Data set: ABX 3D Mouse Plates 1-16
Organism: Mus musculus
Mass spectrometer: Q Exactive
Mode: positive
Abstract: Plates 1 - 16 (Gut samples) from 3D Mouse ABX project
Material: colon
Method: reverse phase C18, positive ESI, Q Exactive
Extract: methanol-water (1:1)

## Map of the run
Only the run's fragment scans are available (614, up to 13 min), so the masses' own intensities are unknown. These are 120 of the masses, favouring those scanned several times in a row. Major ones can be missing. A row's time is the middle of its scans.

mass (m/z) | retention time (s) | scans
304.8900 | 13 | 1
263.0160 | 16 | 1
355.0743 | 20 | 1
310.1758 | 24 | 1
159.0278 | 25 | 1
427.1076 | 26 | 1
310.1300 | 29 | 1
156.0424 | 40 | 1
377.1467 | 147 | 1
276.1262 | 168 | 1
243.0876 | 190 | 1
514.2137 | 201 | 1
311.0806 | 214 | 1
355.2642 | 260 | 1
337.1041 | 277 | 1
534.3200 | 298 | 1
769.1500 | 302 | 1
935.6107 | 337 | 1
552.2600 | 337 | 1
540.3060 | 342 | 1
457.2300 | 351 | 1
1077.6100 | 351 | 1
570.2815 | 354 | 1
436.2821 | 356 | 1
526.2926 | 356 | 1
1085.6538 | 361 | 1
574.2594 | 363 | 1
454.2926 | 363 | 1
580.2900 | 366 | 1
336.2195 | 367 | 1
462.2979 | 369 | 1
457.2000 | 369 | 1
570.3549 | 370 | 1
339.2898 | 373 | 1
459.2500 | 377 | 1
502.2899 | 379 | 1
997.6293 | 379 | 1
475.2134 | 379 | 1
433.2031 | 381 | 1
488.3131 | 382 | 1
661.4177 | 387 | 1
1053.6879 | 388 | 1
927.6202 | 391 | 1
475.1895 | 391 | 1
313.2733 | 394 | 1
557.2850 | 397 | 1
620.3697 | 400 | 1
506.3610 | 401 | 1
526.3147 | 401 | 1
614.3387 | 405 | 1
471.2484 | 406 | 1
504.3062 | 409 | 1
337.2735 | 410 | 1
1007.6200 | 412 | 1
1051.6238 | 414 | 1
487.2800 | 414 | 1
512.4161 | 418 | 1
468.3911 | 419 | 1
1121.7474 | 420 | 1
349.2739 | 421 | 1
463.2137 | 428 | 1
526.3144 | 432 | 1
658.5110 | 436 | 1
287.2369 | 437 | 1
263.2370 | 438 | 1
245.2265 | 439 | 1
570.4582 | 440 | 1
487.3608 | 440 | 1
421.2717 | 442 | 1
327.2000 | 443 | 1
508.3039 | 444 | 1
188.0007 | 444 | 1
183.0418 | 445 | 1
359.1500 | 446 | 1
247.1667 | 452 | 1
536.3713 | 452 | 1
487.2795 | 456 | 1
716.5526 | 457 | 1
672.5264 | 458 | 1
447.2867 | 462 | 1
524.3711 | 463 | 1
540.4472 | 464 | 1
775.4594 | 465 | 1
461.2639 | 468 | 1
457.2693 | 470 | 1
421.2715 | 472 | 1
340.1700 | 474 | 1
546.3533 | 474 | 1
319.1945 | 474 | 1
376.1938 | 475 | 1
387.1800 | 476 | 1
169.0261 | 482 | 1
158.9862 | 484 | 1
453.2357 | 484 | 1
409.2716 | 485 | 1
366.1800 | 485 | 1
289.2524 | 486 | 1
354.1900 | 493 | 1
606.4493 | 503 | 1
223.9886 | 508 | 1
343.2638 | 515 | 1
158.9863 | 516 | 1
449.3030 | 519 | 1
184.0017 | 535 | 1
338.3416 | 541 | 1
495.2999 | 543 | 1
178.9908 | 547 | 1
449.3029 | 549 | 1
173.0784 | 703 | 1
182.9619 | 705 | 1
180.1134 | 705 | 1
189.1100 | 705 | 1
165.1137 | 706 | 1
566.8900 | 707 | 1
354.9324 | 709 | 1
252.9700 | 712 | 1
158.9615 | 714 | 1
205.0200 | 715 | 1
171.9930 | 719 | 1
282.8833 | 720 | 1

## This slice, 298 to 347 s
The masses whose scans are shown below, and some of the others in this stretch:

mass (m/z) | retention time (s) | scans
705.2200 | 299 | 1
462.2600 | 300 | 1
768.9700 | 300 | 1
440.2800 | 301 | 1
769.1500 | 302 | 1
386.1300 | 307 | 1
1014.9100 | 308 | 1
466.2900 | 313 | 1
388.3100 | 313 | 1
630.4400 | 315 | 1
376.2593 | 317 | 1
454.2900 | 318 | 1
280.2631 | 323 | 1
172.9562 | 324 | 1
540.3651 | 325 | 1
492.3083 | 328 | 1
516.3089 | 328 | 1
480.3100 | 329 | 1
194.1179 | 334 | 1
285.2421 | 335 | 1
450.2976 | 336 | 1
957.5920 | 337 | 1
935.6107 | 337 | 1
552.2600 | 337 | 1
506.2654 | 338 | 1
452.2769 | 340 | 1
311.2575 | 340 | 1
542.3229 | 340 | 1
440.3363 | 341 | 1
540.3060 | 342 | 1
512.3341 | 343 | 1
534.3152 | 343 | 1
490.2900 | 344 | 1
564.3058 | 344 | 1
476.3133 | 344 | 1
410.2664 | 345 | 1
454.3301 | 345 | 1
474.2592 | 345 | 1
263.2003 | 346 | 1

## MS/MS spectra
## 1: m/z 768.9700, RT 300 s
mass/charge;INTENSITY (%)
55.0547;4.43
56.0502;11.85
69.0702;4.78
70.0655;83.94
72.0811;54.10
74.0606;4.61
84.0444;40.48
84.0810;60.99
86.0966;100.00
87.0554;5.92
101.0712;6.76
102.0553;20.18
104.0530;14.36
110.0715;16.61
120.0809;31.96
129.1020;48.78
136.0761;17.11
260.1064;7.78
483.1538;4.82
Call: Low-mass fragments fit 136.0761 C8H10NO+, 120.0809 C8H10N+, 110.0715 C5H8N3+, 102.0553 C4H8NO2+, 101.0712 C4H9N2O+, 87.0554 C3H7N2O+, 86.0966 C5H12N+, 84.0810 C5H10N+, 84.0444 C4H6NO+, 72.0811 C4H10N+, 70.0655 C4H8N+. Formula: undetermined. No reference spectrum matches.

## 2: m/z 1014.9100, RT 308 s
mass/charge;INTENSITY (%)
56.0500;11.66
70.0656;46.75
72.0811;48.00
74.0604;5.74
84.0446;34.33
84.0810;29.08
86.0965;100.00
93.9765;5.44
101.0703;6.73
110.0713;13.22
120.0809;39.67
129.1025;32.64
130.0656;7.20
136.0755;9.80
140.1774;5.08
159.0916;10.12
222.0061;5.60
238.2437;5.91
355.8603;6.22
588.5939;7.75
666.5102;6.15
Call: Low-mass fragments fit 159.0916 C10H11N2+, 136.0755 C8H10NO+, 130.0656 C9H8N+, 129.1025 C6H13N2O+, 120.0809 C8H10N+, 110.0713 C5H8N3+, 86.0965 C5H12N+, 84.0810 C5H10N+, 84.0446 C4H6NO+, 74.0604 C3H8NO+, 72.0811 C4H10N+, 70.0656 C4H8N+, 56.0500 C3H6N+. Formula: undetermined. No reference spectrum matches.

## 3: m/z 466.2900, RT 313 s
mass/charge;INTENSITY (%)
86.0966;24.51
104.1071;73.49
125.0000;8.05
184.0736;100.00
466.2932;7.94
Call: Likely formula C22H44NO7P ([M+H]+, ion C22H45NO7P+).
Peak assignments:
86.0966 C5H12N+
104.1071 C5H14NO+
125.0000 C2H6O4P+
184.0736 C5H15NO4P+
466.2932 C22H45NO7P+ precursor

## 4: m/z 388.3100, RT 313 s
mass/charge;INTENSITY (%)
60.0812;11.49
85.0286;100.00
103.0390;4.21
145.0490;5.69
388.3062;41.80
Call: Low-mass fragments fit 85.0286 C4H5O2+, 60.0812 C3H10N+. Formula: undetermined. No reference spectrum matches.

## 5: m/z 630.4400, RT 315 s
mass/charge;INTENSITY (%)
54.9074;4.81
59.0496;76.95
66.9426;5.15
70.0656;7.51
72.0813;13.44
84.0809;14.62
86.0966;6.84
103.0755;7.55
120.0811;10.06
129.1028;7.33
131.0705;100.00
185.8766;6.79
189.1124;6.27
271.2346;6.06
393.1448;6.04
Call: Best ion formula, uncertain: C30H64NO12+.
Possible structures for C30H60O12 [M+NH4]+ (probability):
7% CC(O)COC(C)COC(C)COC(C)COC(C)COC(C)COC(C)COC(C)COC(C)COC(C)C(=O)O (in silico)
4% CC(O)COC(C)COC(C)COC(C)COC(C)COC(C)COC(C)COC(C)COC(C)COCCC(=O)O
89% not listed
Peak assignments:
59.0496 C3H7O+
103.0755 C5H11O2+
131.0705 C6H11O3+
189.1124 C9H17O4+

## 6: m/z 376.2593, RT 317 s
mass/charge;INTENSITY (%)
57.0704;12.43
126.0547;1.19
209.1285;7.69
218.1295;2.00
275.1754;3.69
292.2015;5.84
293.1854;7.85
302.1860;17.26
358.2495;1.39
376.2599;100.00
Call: [M+H]+ of C21H33N3O3, probably CC(C)(C)C(=O)Nc1cc(NC(=O)C(C)(C)C)cc(NC(=O)C(C)(C)C)c1.
Possible structures for C21H33N3O3 [M+H]+ (probability):
74% CC(C)(C)C(=O)Nc1cc(NC(=O)C(C)(C)C)cc(NC(=O)C(C)(C)C)c1
26% not listed
Peak assignments:
57.0704 C4H9+ (*C(C)(C)C)
126.0547 C6H8NO2+
209.1285 C11H17N2O2+
218.1295 C12H16N3O+
275.1754 C16H23N2O2+ (*c1cc(NC(=O)C(C)(C)C)cc(NC(=O)C(C)(C)C)c1)
292.2015 C16H26N3O2+ (*Nc1cc(NC(=O)C(C)(C)C)cc(NC(=O)C(C)(C)C)c1)
293.1854 C16H25N2O3+
302.1860 C17H24N3O2+
358.2495 C21H32N3O2+
376.2599 C21H34N3O3+ precursor

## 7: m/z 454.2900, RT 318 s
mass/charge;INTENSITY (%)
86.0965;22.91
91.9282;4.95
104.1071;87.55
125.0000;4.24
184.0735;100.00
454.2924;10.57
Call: Likely the lipid LPC 13:0 (C21H44NO7P, [M+H]+).
Peak assignments:
86.0965 C5H12N+
104.1071 C5H14NO+
125.0000 C2H6O4P+
184.0735 C5H15NO4P+
454.2924 C21H45NO7P+ precursor

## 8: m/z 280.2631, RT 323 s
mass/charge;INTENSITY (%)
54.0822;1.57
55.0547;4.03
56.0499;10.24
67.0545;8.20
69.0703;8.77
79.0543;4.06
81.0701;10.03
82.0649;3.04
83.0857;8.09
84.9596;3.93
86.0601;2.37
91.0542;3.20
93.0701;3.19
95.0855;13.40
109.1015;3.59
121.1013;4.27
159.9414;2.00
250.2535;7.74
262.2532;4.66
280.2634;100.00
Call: A weak lead: SPB 18:2;O2, C18H35NO2, [M+H-H2O]+.
Peak assignments:
55.0547 C4H7+
56.0499 C3H6N+
67.0545 C5H7+
69.0703 C5H9+
79.0543 C6H7+
81.0701 C6H9+
82.0649 C5H8N+
83.0857 C6H11+
86.0601 C4H8NO+
91.0542 C7H7+
93.0701 C7H9+
95.0855 C7H11+
109.1015 C8H13+
121.1013 C9H13+
250.2535 C17H32N+
262.2532 C18H32N+
280.2634 C18H34NO+ precursor

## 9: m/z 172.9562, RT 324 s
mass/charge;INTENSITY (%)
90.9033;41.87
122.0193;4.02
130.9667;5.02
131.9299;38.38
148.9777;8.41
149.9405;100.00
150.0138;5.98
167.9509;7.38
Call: Reads as inorganic or metal-containing ion.

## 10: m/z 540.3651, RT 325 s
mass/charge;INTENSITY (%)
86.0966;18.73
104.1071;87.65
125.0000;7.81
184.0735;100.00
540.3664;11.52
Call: Likely formula C26H54NO8P ([M+H]+, ion C26H55NO8P+). Likely class: Glycerophospholipids.
Peak assignments:
86.0966 C5H12N+
104.1071 C5H14NO+
125.0000 C2H6O4P+
184.0735 C5H15NO4P+
540.3664 C26H55NO8P+ precursor

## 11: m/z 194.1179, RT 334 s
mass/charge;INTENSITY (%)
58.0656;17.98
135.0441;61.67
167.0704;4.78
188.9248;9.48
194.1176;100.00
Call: Tentatively (4-carboxyphenyl)methyl-trimethylazanium, C[N+](C)(C)Cc1ccc(C(=O)O)cc1 (C11H16NO2, [M]+).
Possible structures for C11H16NO2 [M]+ (probability):
56% (4-carboxyphenyl)methyl-trimethylazanium, C[N+](C)(C)Cc1ccc(C(=O)O)cc1
6% (3-carboxyphenyl)methyl-trimethylazanium, C[N+](C)(C)Cc1cccc(C(=O)O)c1
38% not listed
Peak assignments:
58.0656 C3H8N+
135.0441 C8H7O2+
194.1176 C11H16NO2+ precursor

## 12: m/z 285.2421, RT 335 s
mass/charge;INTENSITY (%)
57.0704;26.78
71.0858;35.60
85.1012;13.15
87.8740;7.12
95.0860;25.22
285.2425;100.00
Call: A weak lead: MG 14:0, C17H34O4, [M+H-H2O]+.
Peak assignments:
57.0704 C4H9+
71.0858 C5H11+
85.1012 C6H13+
95.0860 C7H11+
285.2425 C17H33O3+ precursor

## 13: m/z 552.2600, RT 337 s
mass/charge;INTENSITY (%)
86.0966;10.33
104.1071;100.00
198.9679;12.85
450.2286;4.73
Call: Candidate ion formulas, none certain: C26H43NNaO8S+, score 0.52. If right, neutral C26H43NO8S, [M+Na]+. Assuming C26H43NNaO8S+: fragment formulas: 450.2286 C22H37NNaO5S+, 198.9679 C5H4NaO5S+, 104.1071 C5H14NO+, 86.0966 C5H12N+. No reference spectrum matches.

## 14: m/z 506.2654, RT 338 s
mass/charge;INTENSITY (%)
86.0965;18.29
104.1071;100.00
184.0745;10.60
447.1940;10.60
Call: A weak lead: LPC 14:0, C22H46NO7P, [M+K]+.
Peak assignments:
86.0965 C5H12N+
104.1071 C5H14NO+

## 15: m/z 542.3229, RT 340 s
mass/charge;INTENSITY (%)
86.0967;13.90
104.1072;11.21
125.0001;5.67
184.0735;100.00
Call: LPC 20:5, C28H48NO7P, [M+H]+; lysophosphatidylcholine by its class-specific fragments.
Peak assignments:
86.0967 C5H12N+
104.1072 C5H14NO+
125.0001 C2H6O4P+
184.0735 C5H15NO4P+

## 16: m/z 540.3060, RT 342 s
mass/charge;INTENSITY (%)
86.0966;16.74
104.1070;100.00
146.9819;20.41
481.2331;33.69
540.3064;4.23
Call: Likely formula C26H48NO7P ([M+Na]+, ion C26H48NNaO7P+).
Peak assignments:
86.0966 C5H12N+
104.1070 C5H14NO+
146.9819 C2H5NaO4P+
481.2331 C23H39NaO7P+
540.3064 C26H48NNaO7P+ precursor

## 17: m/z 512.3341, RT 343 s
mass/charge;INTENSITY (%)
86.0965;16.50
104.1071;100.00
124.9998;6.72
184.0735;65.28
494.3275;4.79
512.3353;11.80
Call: A weak lead: LPC 16:0;O, C24H50NO8P, [M+H]+.
Peak assignments:
86.0965 C5H12N+
104.1071 C5H14NO+
124.9998 C2H6O4P+
184.0735 C5H15NO4P+
512.3353 C24H51NO8P+ precursor

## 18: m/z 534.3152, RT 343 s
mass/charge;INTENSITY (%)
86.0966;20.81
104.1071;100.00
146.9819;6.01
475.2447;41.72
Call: Appears at about the same time as scan 17, and the two masses fit one molecule, C24H50NO8P, as [M+H]+ there and [M+Na]+ here. A weak lead: LPC 16:0;O, C24H50NO8P, [M+Na]+.
Peak assignments:
86.0966 C5H12N+
104.1071 C5H14NO+
146.9819 C2H5NaO4P+
475.2447 C21H41NaO8P+

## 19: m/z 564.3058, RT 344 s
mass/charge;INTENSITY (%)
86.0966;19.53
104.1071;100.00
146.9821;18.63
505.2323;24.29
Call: Appears at about the same time as scan 15, and the two masses fit one molecule, C28H48NO7P, as [M+H]+ there and [M+Na]+ here. A weak lead: LPC 20:5, C28H48NO7P, [M+Na]+.
Peak assignments:
86.0966 C5H12N+
104.1071 C5H14NO+
146.9821 C2H5NaO4P+
505.2323 C25H39NaO7P+

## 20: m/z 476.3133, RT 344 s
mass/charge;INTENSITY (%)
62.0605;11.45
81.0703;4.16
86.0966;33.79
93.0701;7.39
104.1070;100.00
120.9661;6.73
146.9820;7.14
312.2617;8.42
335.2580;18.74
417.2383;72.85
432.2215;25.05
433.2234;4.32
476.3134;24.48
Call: Likely the lipid LPC O-14:0 (C22H48NO6P, [M+Na]+).
Peak assignments:
62.0605 C2H8NO+
81.0703 C6H9+
86.0966 C5H12N+
93.0701 C7H9+
104.1070 C5H14NO+
146.9820 C2H5NaO4P+
335.2580 C21H35O3+
417.2383 C19H39NaO6P+
476.3134 C22H48NNaO6P+ precursor

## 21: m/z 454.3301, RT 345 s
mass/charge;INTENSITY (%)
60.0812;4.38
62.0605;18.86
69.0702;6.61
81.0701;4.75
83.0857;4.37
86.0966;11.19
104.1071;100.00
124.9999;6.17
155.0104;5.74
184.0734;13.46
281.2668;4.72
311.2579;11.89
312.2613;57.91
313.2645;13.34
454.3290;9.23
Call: Elutes with scan 20, and the two masses fit one molecule, C22H48NO6P, as [M+Na]+ there and [M+H]+ here. A weak lead: LPC O-14:0, C22H48NO6P, [M+H]+.
Peak assignments:
60.0812 C3H10N+
62.0605 C2H8NO+
69.0702 C5H9+
81.0701 C6H9+
83.0857 C6H11+
86.0966 C5H12N+
104.1071 C5H14NO+
124.9999 C2H6O4P+
155.0104 C3H8O5P+
184.0734 C5H15NO4P+
311.2579 C19H35O3+
454.3290 C22H49NO6P+ precursor

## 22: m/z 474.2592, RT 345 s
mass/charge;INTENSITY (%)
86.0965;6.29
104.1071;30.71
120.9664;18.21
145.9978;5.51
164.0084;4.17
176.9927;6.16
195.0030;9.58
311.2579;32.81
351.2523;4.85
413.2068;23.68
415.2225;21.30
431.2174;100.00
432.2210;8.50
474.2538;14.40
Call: A weak lead: LPE 16:1, C21H42NO7P, [M+Na]+.
Peak assignments:
86.0965 C5H12N+
104.1071 C5H14NO+
145.9978 C2H6NNaO3P+
164.0084 C2H8NNaO4P+
176.9927 C3H7NaO5P+
195.0030 C3H9NaO6P+
311.2579 C19H35O3+
351.2523 C19H36NaO4+
413.2068 C19H35NaO6P+
415.2225 C19H37NaO6P+
431.2174 C19H37NaO7P+

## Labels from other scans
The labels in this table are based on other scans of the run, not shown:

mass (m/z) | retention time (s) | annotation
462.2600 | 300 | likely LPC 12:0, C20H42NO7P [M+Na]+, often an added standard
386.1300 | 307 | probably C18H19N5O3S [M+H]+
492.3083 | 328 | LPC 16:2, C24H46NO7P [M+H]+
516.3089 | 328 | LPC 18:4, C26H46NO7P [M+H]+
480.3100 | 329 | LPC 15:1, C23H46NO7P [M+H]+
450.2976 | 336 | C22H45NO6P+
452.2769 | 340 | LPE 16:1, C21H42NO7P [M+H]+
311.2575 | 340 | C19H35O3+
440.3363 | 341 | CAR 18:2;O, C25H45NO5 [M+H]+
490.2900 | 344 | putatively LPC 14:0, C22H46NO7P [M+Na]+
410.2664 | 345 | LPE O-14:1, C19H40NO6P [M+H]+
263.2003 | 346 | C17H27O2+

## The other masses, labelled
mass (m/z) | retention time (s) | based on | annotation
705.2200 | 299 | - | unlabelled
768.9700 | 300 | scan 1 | unlabelled
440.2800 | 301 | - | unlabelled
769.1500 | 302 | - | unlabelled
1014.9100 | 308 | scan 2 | unlabelled
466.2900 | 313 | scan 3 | probably C22H44NO7P [M+H]+
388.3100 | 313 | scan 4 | unlabelled
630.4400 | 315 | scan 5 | tentatively C30H64NO12+
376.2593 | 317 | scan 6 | likely CC(C)(C)C(=O)Nc1cc(NC(=O)C(C)(C)C)cc(NC(=O)C(C)(C)C)c1, C21H33N3O3 [M+H]+, usually a lab contaminant
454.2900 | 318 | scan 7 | likely LPC 13:0, C21H44NO7P [M+H]+, often an added standard
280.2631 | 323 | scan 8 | tentatively SPB 18:2;O2, C18H35NO2 [M+H-H2O]+
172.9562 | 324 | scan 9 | probably an inorganic or metal-containing ion
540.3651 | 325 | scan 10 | probably C26H54NO8P [M+H]+
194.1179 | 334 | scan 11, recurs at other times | tentatively (4-carboxyphenyl)methyl-trimethylazanium, C11H16NO2 [M]+, usually a lab contaminant (perhaps background, or a peak's tail)
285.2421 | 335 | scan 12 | tentatively MG 14:0, C17H34O4 [M+H-H2O]+
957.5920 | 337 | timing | probably [2M+Na]+ of the molecule that gives 506.2654 (tentatively LPC 14:0)
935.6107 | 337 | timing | probably [2M+H]+ of the molecule that gives 506.2654 (tentatively LPC 14:0)
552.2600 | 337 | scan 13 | unlabelled
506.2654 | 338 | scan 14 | tentatively LPC 14:0, C22H46NO7P [M+K]+
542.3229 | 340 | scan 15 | LPC 20:5, C28H48NO7P [M+H]+
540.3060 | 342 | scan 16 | probably C26H48NO7P [M+Na]+
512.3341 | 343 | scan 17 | tentatively LPC 16:0;O, C24H50NO8P [M+H]+
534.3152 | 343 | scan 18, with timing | probably [M+Na]+ of the molecule that gives 512.3341 (tentatively LPC 16:0;O)
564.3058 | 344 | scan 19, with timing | probably [M+Na]+ of the molecule that gives 542.3229 (LPC 20:5)
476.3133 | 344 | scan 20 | likely LPC O-14:0, C22H48NO6P [M+Na]+
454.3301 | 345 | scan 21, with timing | probably [M+H]+ of the molecule that gives 476.3133 (likely LPC O-14:0)
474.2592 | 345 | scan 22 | tentatively LPE 16:1, C21H42NO7P [M+Na]+

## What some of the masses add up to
- At 338 s, 3 masses probably come from one molecule, tentatively LPC 14:0 (C22H46NO7P): 506.2654 [M+K]+, 935.6107 [2M+H]+ and 957.5920 [2M+Na]+.
- At 340 s, 2 masses probably come from one molecule, LPC 20:5 (C28H48NO7P): 542.3229 [M+H]+ and 564.3058 [M+Na]+.
- At 343 s, 2 masses probably come from one molecule, tentatively LPC 16:0;O (C24H50NO8P): 512.3341 [M+H]+ and 534.3152 [M+Na]+.
- At 344 s, 2 masses probably come from one molecule, likely LPC O-14:0 (C22H48NO6P): 476.3133 [M+Na]+ and 454.3301 [M+H]+.